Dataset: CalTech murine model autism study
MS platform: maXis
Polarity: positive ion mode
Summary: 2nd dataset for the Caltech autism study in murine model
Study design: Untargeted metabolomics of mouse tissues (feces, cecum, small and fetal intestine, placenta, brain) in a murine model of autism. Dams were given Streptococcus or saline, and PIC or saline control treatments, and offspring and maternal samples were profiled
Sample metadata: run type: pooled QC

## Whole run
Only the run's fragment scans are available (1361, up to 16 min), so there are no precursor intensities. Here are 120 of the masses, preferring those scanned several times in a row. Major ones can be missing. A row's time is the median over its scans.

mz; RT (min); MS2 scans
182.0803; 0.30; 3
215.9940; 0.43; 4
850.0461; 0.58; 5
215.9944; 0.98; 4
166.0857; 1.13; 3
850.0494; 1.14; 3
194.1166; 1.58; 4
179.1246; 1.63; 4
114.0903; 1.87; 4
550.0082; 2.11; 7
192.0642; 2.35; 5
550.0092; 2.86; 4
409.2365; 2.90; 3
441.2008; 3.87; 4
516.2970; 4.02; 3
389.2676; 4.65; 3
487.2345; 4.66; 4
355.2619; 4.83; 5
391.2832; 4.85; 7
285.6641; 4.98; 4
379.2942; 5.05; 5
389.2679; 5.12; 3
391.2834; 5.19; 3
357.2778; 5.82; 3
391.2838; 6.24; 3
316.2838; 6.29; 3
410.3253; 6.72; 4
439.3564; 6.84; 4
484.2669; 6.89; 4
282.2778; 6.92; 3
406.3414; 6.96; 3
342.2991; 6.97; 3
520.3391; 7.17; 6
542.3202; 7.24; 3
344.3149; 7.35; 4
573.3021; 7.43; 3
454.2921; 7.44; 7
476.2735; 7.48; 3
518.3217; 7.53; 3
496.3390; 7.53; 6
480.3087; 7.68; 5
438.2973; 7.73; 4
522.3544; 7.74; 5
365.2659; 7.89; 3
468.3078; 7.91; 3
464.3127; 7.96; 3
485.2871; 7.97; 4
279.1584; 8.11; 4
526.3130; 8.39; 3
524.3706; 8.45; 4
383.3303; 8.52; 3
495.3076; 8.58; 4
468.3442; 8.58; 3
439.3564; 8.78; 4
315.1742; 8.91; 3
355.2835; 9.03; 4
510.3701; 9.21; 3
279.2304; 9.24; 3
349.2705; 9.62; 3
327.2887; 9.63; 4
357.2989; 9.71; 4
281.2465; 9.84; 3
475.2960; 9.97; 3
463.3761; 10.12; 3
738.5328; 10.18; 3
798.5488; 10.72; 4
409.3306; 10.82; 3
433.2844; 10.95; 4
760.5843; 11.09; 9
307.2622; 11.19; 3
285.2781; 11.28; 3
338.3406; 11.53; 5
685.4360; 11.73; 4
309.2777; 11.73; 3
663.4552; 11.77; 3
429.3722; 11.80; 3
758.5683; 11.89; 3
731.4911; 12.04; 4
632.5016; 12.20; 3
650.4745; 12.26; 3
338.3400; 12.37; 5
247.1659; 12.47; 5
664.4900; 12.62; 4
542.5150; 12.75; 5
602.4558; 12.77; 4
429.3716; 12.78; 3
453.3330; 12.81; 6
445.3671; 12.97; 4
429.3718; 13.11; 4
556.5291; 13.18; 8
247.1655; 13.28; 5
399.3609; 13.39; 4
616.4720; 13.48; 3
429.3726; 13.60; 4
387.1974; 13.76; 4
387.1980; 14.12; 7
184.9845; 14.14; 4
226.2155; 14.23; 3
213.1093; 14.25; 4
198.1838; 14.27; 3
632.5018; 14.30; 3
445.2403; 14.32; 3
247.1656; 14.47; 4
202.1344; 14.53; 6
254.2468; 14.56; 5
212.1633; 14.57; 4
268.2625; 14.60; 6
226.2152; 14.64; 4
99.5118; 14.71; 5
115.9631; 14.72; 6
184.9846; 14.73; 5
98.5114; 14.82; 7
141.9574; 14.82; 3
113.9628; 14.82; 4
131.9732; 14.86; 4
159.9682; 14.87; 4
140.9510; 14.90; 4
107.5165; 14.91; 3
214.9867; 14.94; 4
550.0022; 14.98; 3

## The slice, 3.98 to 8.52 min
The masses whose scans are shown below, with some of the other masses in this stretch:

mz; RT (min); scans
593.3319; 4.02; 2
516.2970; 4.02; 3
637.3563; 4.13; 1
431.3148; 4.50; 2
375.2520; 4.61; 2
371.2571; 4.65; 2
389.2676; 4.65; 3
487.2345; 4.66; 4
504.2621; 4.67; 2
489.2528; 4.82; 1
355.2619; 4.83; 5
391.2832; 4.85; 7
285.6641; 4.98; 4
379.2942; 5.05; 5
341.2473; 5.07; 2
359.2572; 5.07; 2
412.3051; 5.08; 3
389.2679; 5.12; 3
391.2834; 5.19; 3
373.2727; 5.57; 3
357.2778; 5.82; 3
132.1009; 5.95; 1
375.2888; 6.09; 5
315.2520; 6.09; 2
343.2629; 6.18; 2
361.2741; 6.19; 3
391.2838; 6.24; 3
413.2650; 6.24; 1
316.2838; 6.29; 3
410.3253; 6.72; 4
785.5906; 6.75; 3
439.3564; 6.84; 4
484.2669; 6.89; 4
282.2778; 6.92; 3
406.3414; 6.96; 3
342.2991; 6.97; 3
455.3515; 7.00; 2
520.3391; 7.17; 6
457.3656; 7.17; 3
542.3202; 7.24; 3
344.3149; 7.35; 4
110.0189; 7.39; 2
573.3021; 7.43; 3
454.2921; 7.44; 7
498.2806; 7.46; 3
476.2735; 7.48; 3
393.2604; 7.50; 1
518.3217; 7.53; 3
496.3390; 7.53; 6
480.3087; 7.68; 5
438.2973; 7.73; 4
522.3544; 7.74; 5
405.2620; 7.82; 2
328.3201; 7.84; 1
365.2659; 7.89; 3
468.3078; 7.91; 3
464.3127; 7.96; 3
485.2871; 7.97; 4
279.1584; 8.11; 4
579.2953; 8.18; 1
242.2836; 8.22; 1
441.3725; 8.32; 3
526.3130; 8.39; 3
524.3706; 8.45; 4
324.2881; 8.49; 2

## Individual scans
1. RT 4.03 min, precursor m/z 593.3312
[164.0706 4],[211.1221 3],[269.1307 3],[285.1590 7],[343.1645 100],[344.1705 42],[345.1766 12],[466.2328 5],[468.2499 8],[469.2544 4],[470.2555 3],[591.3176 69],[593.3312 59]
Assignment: Likely formula C33H44N4O6 ([M+H]+, ion C33H45N4O6+). (p = 0.85). Class: Tetrapyrroles and derivatives.
Annotated peaks: 593.3312 C33H45N4O6+ precursor; 343.1645 C19H23N2O4+; 285.1590 C17H21N2O2+
Chance of each structure for C33H44N4O6 [M+H]+: CCC1=C(C)C(=O)NC1CC1=NC(=Cc2[nH]c(CC3NC(=O)C(CC)C3C)c(C)c2CCC(=O)O)C(CCC(=O)O)=C1C (in silico): 0.12; CCC=C(C)C(Cc1[nH]c(C=C2N=C(CC3NC(=O)C(C)=C3CC)C(C)=C2CCC(=O)O)c(CCC(=O)O)c1C)NC=O: 0.04; not listed: 0.84

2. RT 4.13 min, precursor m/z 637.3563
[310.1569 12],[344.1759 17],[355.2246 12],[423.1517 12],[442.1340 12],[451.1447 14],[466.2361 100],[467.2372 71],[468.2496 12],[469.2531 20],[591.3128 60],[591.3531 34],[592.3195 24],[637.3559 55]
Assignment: Losses from the precursor: CH2O2 to 591.3531, C2H6O to 591.3128.

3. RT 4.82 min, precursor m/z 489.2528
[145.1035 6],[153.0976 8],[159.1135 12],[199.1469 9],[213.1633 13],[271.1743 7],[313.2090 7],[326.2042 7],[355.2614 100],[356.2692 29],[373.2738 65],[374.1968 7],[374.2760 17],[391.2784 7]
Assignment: Likely formula C24H40O8S ([M+H]+, ion C24H41O8S+). Much of the strong signal is not assigned to this ion.

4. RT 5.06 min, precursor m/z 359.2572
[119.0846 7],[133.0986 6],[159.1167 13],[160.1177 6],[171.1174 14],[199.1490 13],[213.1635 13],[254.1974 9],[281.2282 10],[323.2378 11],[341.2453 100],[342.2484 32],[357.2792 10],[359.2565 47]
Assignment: Composition C23H35O3+; not identified further. (p = 1.00).
Annotated peaks: 359.2565 C23H35O3+ precursor; 341.2453 C23H33O2+ (H2O lost); 323.2378 C23H31O+ (2 H2O lost); 213.1635 C16H21+; 199.1490 C15H19+; 171.1174 C13H15+; 159.1167 C12H15+; 119.0846 C9H11+
Chance of each structure for C23H38O5 [M+H-2H2O]+: Norcholic acid, CC(CC(=O)O)C1CCC2C3C(O)CC4CC(O)CCC4(C)C3CC(O)C12C: 0.22; not listed: 0.78

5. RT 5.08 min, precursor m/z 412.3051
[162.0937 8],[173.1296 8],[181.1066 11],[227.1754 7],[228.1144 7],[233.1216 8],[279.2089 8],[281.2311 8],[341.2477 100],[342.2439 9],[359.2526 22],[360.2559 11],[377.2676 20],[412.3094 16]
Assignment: Composition C23H42NO5+; not identified further. (p = 0.98). Class: Steroids and steroid derivatives.
Annotated peaks: 412.3094 C23H42NO5+ precursor; 377.2676 C23H37O4+ (H2O + NH3 lost); 342.2439 C22H32NO2+; 341.2477 C23H33O2+; 279.2089 C21H27+; 181.1066 C7H17O5+

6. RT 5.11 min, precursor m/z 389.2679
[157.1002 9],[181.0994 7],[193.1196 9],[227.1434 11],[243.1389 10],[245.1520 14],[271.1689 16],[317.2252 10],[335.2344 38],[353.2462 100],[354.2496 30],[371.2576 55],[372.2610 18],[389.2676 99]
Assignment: Composition C24H37O4+; not identified further. (p = 1.00). Class: Steroids and steroid derivatives.
Annotated peaks: 389.2676 C24H37O4+ precursor; 371.2576 C24H35O3+ (H2O lost); 353.2462 C24H33O2+ (2 H2O lost); 335.2344 C24H31O+ (3 H2O lost); 317.2252 C24H29+; 271.1689 C18H23O2+; 245.1520 C16H21O2+; 243.1389 C16H19O2+; 227.1434 C16H19O+; 181.0994 C14H13+; 157.1002 C12H13+

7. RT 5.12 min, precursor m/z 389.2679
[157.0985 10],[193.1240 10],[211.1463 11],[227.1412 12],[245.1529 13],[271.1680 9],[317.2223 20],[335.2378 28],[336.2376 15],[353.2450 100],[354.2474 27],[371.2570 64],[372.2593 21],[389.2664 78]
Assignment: Composition C24H37O4+; not identified further. (p = 1.00). Class: Steroids and steroid derivatives.
Annotated peaks: 389.2664 C24H37O4+ precursor; 371.2570 C24H35O3+ (H2O lost); 353.2450 C24H33O2+ (2 H2O lost); 335.2378 C24H31O+ (3 H2O lost); 271.1680 C18H23O2+; 245.1529 C16H21O2+; 227.1412 C16H19O+; 211.1463 C16H19+

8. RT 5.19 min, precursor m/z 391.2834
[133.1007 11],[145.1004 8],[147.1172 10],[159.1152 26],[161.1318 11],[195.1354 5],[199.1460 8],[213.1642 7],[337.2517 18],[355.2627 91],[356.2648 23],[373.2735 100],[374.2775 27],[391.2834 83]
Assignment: Composition C24H39O4+; not identified further. (p = 1.00). Class: Steroids and steroid derivatives.
Annotated peaks: 391.2834 C24H39O4+ precursor; 373.2735 C24H37O3+ (H2O lost); 355.2627 C24H35O2+ (2 H2O lost); 337.2517 C24H33O+ (3 H2O lost); 213.1642 C16H21+; 161.1318 C12H17+; 159.1152 C12H15+; 147.1172 C11H15+; 145.1004 C11H13+; 133.1007 C10H13+

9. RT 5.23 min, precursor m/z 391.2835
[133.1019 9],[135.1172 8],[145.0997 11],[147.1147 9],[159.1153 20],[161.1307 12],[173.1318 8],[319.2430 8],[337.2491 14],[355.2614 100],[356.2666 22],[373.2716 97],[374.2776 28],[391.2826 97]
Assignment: Composition C24H39O4+; not identified further. (p = 1.00). Class: Steroids and steroid derivatives.
Annotated peaks: 391.2826 C24H39O4+ precursor; 373.2716 C24H37O3+ (H2O lost); 355.2614 C24H35O2+ (2 H2O lost); 337.2491 C24H33O+ (3 H2O lost); 319.2430 C24H31+; 173.1318 C13H17+; 159.1153 C12H15+; 145.0997 C11H13+; 135.1172 C10H15+; 133.1019 C10H13+

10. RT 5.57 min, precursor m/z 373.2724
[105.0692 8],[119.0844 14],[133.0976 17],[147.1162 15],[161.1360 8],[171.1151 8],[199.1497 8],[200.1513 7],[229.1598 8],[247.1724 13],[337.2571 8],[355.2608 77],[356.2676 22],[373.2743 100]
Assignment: Composition C24H37O3+; not identified further. (p = 0.98). Class: Steroids and steroid derivatives. May be an in-source fragment.
Annotated peaks: 373.2743 C24H37O3+ precursor; 355.2608 C24H35O2+ (H2O lost); 229.1598 C16H21O+; 171.1151 C13H15+; 147.1162 C11H15+; 119.0844 C9H11+; 105.0692 C8H9+

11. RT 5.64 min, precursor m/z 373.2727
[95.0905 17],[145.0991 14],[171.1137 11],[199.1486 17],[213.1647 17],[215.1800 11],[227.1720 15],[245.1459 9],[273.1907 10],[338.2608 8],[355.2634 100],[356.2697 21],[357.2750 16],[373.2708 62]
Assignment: Composition C24H37O3+; not identified further. (p = 0.95). Class: Steroids and steroid derivatives. May be an in-source fragment.
Annotated peaks: 373.2708 C24H37O3+ precursor; 355.2634 C24H35O2+ (H2O lost); 215.1800 C16H23+; 213.1647 C16H21+; 199.1486 C15H19+

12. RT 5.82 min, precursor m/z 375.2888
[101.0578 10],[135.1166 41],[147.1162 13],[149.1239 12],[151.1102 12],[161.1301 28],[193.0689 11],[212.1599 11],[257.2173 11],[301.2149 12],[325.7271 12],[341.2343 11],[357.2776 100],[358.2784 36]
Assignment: Composition C24H39O3+; not identified further. (p = 0.99).
Annotated peaks: 357.2776 C24H37O2+ (H2O lost); 301.2149 C20H29O2+ (C4H10O lost); 151.1102 C10H15O+; 147.1162 C11H15+; 135.1166 C10H15+

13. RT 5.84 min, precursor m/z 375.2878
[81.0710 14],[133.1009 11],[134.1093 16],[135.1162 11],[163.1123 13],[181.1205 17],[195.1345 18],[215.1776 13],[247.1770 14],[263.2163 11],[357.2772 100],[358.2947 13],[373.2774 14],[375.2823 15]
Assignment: Composition C24H39O3+; not identified further. (p = 0.97). Class: Steroids and steroid derivatives.
Annotated peaks: 357.2772 C24H37O2+ (H2O lost); 215.1776 C16H23+; 181.1205 C11H17O2+; 163.1123 C11H15O+; 135.1162 C10H15+; 133.1009 C10H13+; 81.0710 C6H9+

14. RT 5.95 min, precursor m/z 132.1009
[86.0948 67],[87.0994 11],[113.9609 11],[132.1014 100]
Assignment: Ion formula probably C6H14NO2+. This scan alone may not settle the call.

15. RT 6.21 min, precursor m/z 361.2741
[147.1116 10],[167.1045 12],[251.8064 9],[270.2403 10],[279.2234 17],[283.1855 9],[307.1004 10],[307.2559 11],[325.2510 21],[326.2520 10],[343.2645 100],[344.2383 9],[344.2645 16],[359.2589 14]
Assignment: Composition C23H37O3+; not identified further. (p = 0.98).
Annotated peaks: 343.2645 C23H35O2+ (H2O lost); 325.2510 C23H33O+ (2 H2O lost)

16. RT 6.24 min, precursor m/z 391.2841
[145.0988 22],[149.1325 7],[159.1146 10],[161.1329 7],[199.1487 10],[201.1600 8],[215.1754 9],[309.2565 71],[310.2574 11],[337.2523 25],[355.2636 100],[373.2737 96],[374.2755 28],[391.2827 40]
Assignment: [M+H]+ of C24H38O4. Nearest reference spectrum 12-Ketolithocholic acid, C12CCC3CC(O)CCC3(C)C1CC(=O)C1(C)C(C(C)CCC(=O)O)CCC21; the fit is partial, so an isomer is as likely. (Steroids and steroid derivatives).
Annotated peaks: 391.2827 C24H39O4+ precursor; 373.2737 C24H37O3+ (H2O lost); 355.2636 C24H35O2+ (2 H2O lost); 337.2523 C24H33O+ (3 H2O lost); 309.2565 C23H33+; 199.1487 C15H19+; 161.1329 C12H17+; 149.1325 C11H17+

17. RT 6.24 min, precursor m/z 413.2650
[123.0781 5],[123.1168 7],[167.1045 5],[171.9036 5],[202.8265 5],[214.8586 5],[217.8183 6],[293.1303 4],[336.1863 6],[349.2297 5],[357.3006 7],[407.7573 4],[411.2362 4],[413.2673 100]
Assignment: Comes out with scan 16, and together they fit one molecule, C24H38O4, as [M+H]+ there and [M+Na]+ here. That would make the ion C24H38NaO4+.

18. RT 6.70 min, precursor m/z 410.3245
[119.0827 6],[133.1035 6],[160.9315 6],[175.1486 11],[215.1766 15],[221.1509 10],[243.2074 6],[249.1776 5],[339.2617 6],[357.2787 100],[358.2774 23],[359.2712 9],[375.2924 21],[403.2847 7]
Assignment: Tentatively ChenoDeoxyCholic acid, CC(CCC(=O)O)C1CCC2C3C(O)CC4CC(O)CCC4(C)C3CCC12C or a related isomer (C24H40O4, [M+NH4]+). (p = 0.56). Class: Steroids and steroid derivatives.
Annotated peaks: 357.2787 C24H37O2+ (2 H2O + NH3 lost); 175.1486 C13H19+
Chance of each structure for C24H40O4 [M+NH4]+: ChenoDeoxyCholic acid, CC(CCC(=O)O)C1CCC2C3C(O)CC4CC(O)CCC4(C)C3CCC12C: 0.07; Hyodeoxycholic acid, CC(CCC(=O)O)C1CCC2C3CC(O)C4CC(O)CCC4(C)C3CCC12C: 0.05; CC(CC(O)C(=O)O)C1CCC2C3CCC4CC(O)CCC4(C)C3CCC12C: 0.04; not listed: 0.84

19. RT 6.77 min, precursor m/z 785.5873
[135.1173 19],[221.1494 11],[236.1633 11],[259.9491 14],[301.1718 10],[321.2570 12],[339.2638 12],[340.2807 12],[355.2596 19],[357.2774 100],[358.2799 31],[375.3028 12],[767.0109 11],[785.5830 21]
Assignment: Appears at about the same time as scan 18, and the two masses fit one molecule, C24H40O4, as [M+NH4]+ there and [2M+H]+ here. So this ion is probably C48H81O8+.
Annotated peaks: 785.5830 C48H81O8+ precursor; 375.3028 C28H39+; 357.2774 C24H37O2+; 355.2596 C24H35O2+; 321.2570 C24H33+; 135.1173 C10H15+

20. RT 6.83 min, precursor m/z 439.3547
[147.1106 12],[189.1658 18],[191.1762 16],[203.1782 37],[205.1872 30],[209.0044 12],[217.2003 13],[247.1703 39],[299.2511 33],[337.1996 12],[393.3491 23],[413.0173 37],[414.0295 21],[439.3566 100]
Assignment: Ion formula probably C30H47O2+. Much of the strong signal is not assigned to this ion.

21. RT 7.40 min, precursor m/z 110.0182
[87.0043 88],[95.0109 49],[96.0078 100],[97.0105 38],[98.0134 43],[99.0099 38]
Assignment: Reads as inorganic or metal-containing ion. (p = 0.81)

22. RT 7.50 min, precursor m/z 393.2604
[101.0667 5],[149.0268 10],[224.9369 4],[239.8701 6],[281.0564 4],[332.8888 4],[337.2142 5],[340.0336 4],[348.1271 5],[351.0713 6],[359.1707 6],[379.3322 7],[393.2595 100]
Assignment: Ion formula probably C23H37O5+. This scan alone may not settle the call.

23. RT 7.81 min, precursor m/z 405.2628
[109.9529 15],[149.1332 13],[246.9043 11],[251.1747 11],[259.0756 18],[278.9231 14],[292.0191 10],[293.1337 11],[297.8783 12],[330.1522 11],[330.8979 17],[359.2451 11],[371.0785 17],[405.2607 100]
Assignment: Ion formula probably C24H37O5+. Much of the strong signal is not assigned to this ion.

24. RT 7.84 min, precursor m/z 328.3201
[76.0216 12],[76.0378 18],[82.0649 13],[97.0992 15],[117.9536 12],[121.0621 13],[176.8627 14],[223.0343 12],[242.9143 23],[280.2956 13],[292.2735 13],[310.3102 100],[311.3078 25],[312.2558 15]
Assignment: Composition C20H42NO2+; not identified further. Much of the strong signal is not assigned to this ion.

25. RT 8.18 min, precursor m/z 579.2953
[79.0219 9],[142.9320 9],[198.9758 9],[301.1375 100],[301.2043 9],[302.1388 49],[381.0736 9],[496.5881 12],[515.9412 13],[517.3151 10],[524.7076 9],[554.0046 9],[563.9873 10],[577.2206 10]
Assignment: Ion formula probably C32H44NaO8+. This scan alone may not settle the call. Much of the strong signal is not assigned to this ion.

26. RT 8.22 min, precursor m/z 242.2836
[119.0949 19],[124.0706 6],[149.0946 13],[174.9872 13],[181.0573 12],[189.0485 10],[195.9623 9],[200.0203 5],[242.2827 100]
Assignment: Ion formula probably C16H36N+.

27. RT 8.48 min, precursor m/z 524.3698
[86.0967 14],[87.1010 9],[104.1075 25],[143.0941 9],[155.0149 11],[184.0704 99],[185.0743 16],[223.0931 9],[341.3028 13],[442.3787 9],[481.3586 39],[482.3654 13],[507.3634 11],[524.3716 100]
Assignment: Composition C26H55NO7P+; not identified further.

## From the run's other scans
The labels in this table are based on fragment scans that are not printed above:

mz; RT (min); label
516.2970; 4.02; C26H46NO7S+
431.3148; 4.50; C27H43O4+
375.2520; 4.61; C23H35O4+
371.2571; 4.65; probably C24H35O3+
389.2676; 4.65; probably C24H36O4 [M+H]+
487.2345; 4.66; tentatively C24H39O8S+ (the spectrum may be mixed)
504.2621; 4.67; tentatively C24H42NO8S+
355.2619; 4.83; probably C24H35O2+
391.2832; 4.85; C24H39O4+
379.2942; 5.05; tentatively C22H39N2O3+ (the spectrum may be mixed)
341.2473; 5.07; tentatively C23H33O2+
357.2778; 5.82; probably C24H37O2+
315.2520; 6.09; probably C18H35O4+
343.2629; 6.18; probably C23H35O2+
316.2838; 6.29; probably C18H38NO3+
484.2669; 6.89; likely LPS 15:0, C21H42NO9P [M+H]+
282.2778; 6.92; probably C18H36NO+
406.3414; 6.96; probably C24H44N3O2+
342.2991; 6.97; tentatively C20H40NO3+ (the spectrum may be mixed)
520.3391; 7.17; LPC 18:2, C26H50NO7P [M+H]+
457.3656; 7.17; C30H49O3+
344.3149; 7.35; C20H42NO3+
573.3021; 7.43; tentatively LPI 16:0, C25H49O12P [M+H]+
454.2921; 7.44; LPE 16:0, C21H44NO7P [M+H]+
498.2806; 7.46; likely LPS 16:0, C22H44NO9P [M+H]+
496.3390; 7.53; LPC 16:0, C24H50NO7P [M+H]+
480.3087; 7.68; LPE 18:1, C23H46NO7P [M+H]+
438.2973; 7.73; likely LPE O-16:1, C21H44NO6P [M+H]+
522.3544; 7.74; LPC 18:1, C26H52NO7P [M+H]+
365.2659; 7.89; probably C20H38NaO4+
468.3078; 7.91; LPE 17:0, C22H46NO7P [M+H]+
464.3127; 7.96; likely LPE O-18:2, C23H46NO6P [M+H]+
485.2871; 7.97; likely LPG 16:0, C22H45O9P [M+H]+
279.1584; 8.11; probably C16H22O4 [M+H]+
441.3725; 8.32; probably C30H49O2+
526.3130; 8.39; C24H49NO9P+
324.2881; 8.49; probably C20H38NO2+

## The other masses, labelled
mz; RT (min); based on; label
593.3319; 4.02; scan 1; probably C33H44N4O6 [M+H]+
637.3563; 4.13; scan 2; unlabelled
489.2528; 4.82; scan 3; probably C24H40O8S [M+H]+ (the spectrum may be mixed)
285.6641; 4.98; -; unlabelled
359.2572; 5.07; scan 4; C23H35O3+
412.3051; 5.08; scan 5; C23H42NO5+
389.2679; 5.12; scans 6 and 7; C24H37O4+
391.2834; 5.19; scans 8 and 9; C24H39O4+
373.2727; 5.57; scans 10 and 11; C24H37O3+
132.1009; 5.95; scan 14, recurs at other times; tentatively C6H14NO2+ (perhaps background, or a peak's tail)
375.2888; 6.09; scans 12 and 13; C24H39O3+
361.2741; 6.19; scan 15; C23H37O3+
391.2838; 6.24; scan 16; tentatively 12-Ketolithocholic acid or an isomer, C24H38O4 [M+H]+
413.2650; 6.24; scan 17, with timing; probably [M+Na]+ of the molecule that gives 391.2838 (tentatively 12-Ketolithocholic acid or an isomer)
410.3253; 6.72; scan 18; tentatively ChenoDeoxyCholic acid or an isomer, C24H40O4 [M+NH4]+
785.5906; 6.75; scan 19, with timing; probably [2M+H]+ of the molecule that gives 410.3253 (tentatively ChenoDeoxyCholic acid or an isomer)
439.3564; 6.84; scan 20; tentatively C30H47O2+ (the spectrum may be mixed)
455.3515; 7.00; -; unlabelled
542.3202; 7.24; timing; probably [M+Na]+ of the molecule that gives 520.3391 (LPC 18:2)
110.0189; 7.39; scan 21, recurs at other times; probably an inorganic or metal-containing ion (perhaps background, or a peak's tail)
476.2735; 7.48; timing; probably [M+Na]+ of the molecule that gives 454.2921 (LPE 16:0)
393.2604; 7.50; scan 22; tentatively C23H37O5+
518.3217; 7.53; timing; probably [M+Na]+ of the molecule that gives 496.3390 (LPC 16:0)
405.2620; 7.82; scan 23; tentatively C24H37O5+ (the spectrum may be mixed)
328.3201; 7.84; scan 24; probably C20H42NO2+ (the spectrum may be mixed)
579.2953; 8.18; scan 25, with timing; probably [2M+Na]+ of the molecule that gives 279.1584 (C16H22O4)
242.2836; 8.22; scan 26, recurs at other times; tentatively C16H36N+ (perhaps background, or a peak's tail)
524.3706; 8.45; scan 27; probably C26H55NO7P+

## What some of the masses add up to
- At 6.24 min, 2 masses probably come from one molecule, tentatively 12-Ketolithocholic acid or an isomer (C24H38O4): 391.2838 [M+H]+ and 413.2650 [M+Na]+.
- At 6.72 min, 2 masses probably come from one molecule, tentatively ChenoDeoxyCholic acid or an isomer (C24H40O4): 410.3253 [M+NH4]+ and 785.5906 [2M+H]+.
- At 7.17 min, 2 masses probably come from one molecule, LPC 18:2 (C26H50NO7P): 520.3391 [M+H]+ and 542.3202 [M+Na]+.
- At 7.44 min, 2 masses probably come from one molecule, LPE 16:0 (C21H44NO7P): 454.2921 [M+H]+ and 476.2735 [M+Na]+.
- At 7.53 min, 2 masses probably come from one molecule, LPC 16:0 (C24H50NO7P): 496.3390 [M+H]+ and 518.3217 [M+Na]+.
- At 8.11 min, 2 masses probably come from one molecule, C16H22O4: 279.1584 [M+H]+ and 579.2953 [2M+Na]+.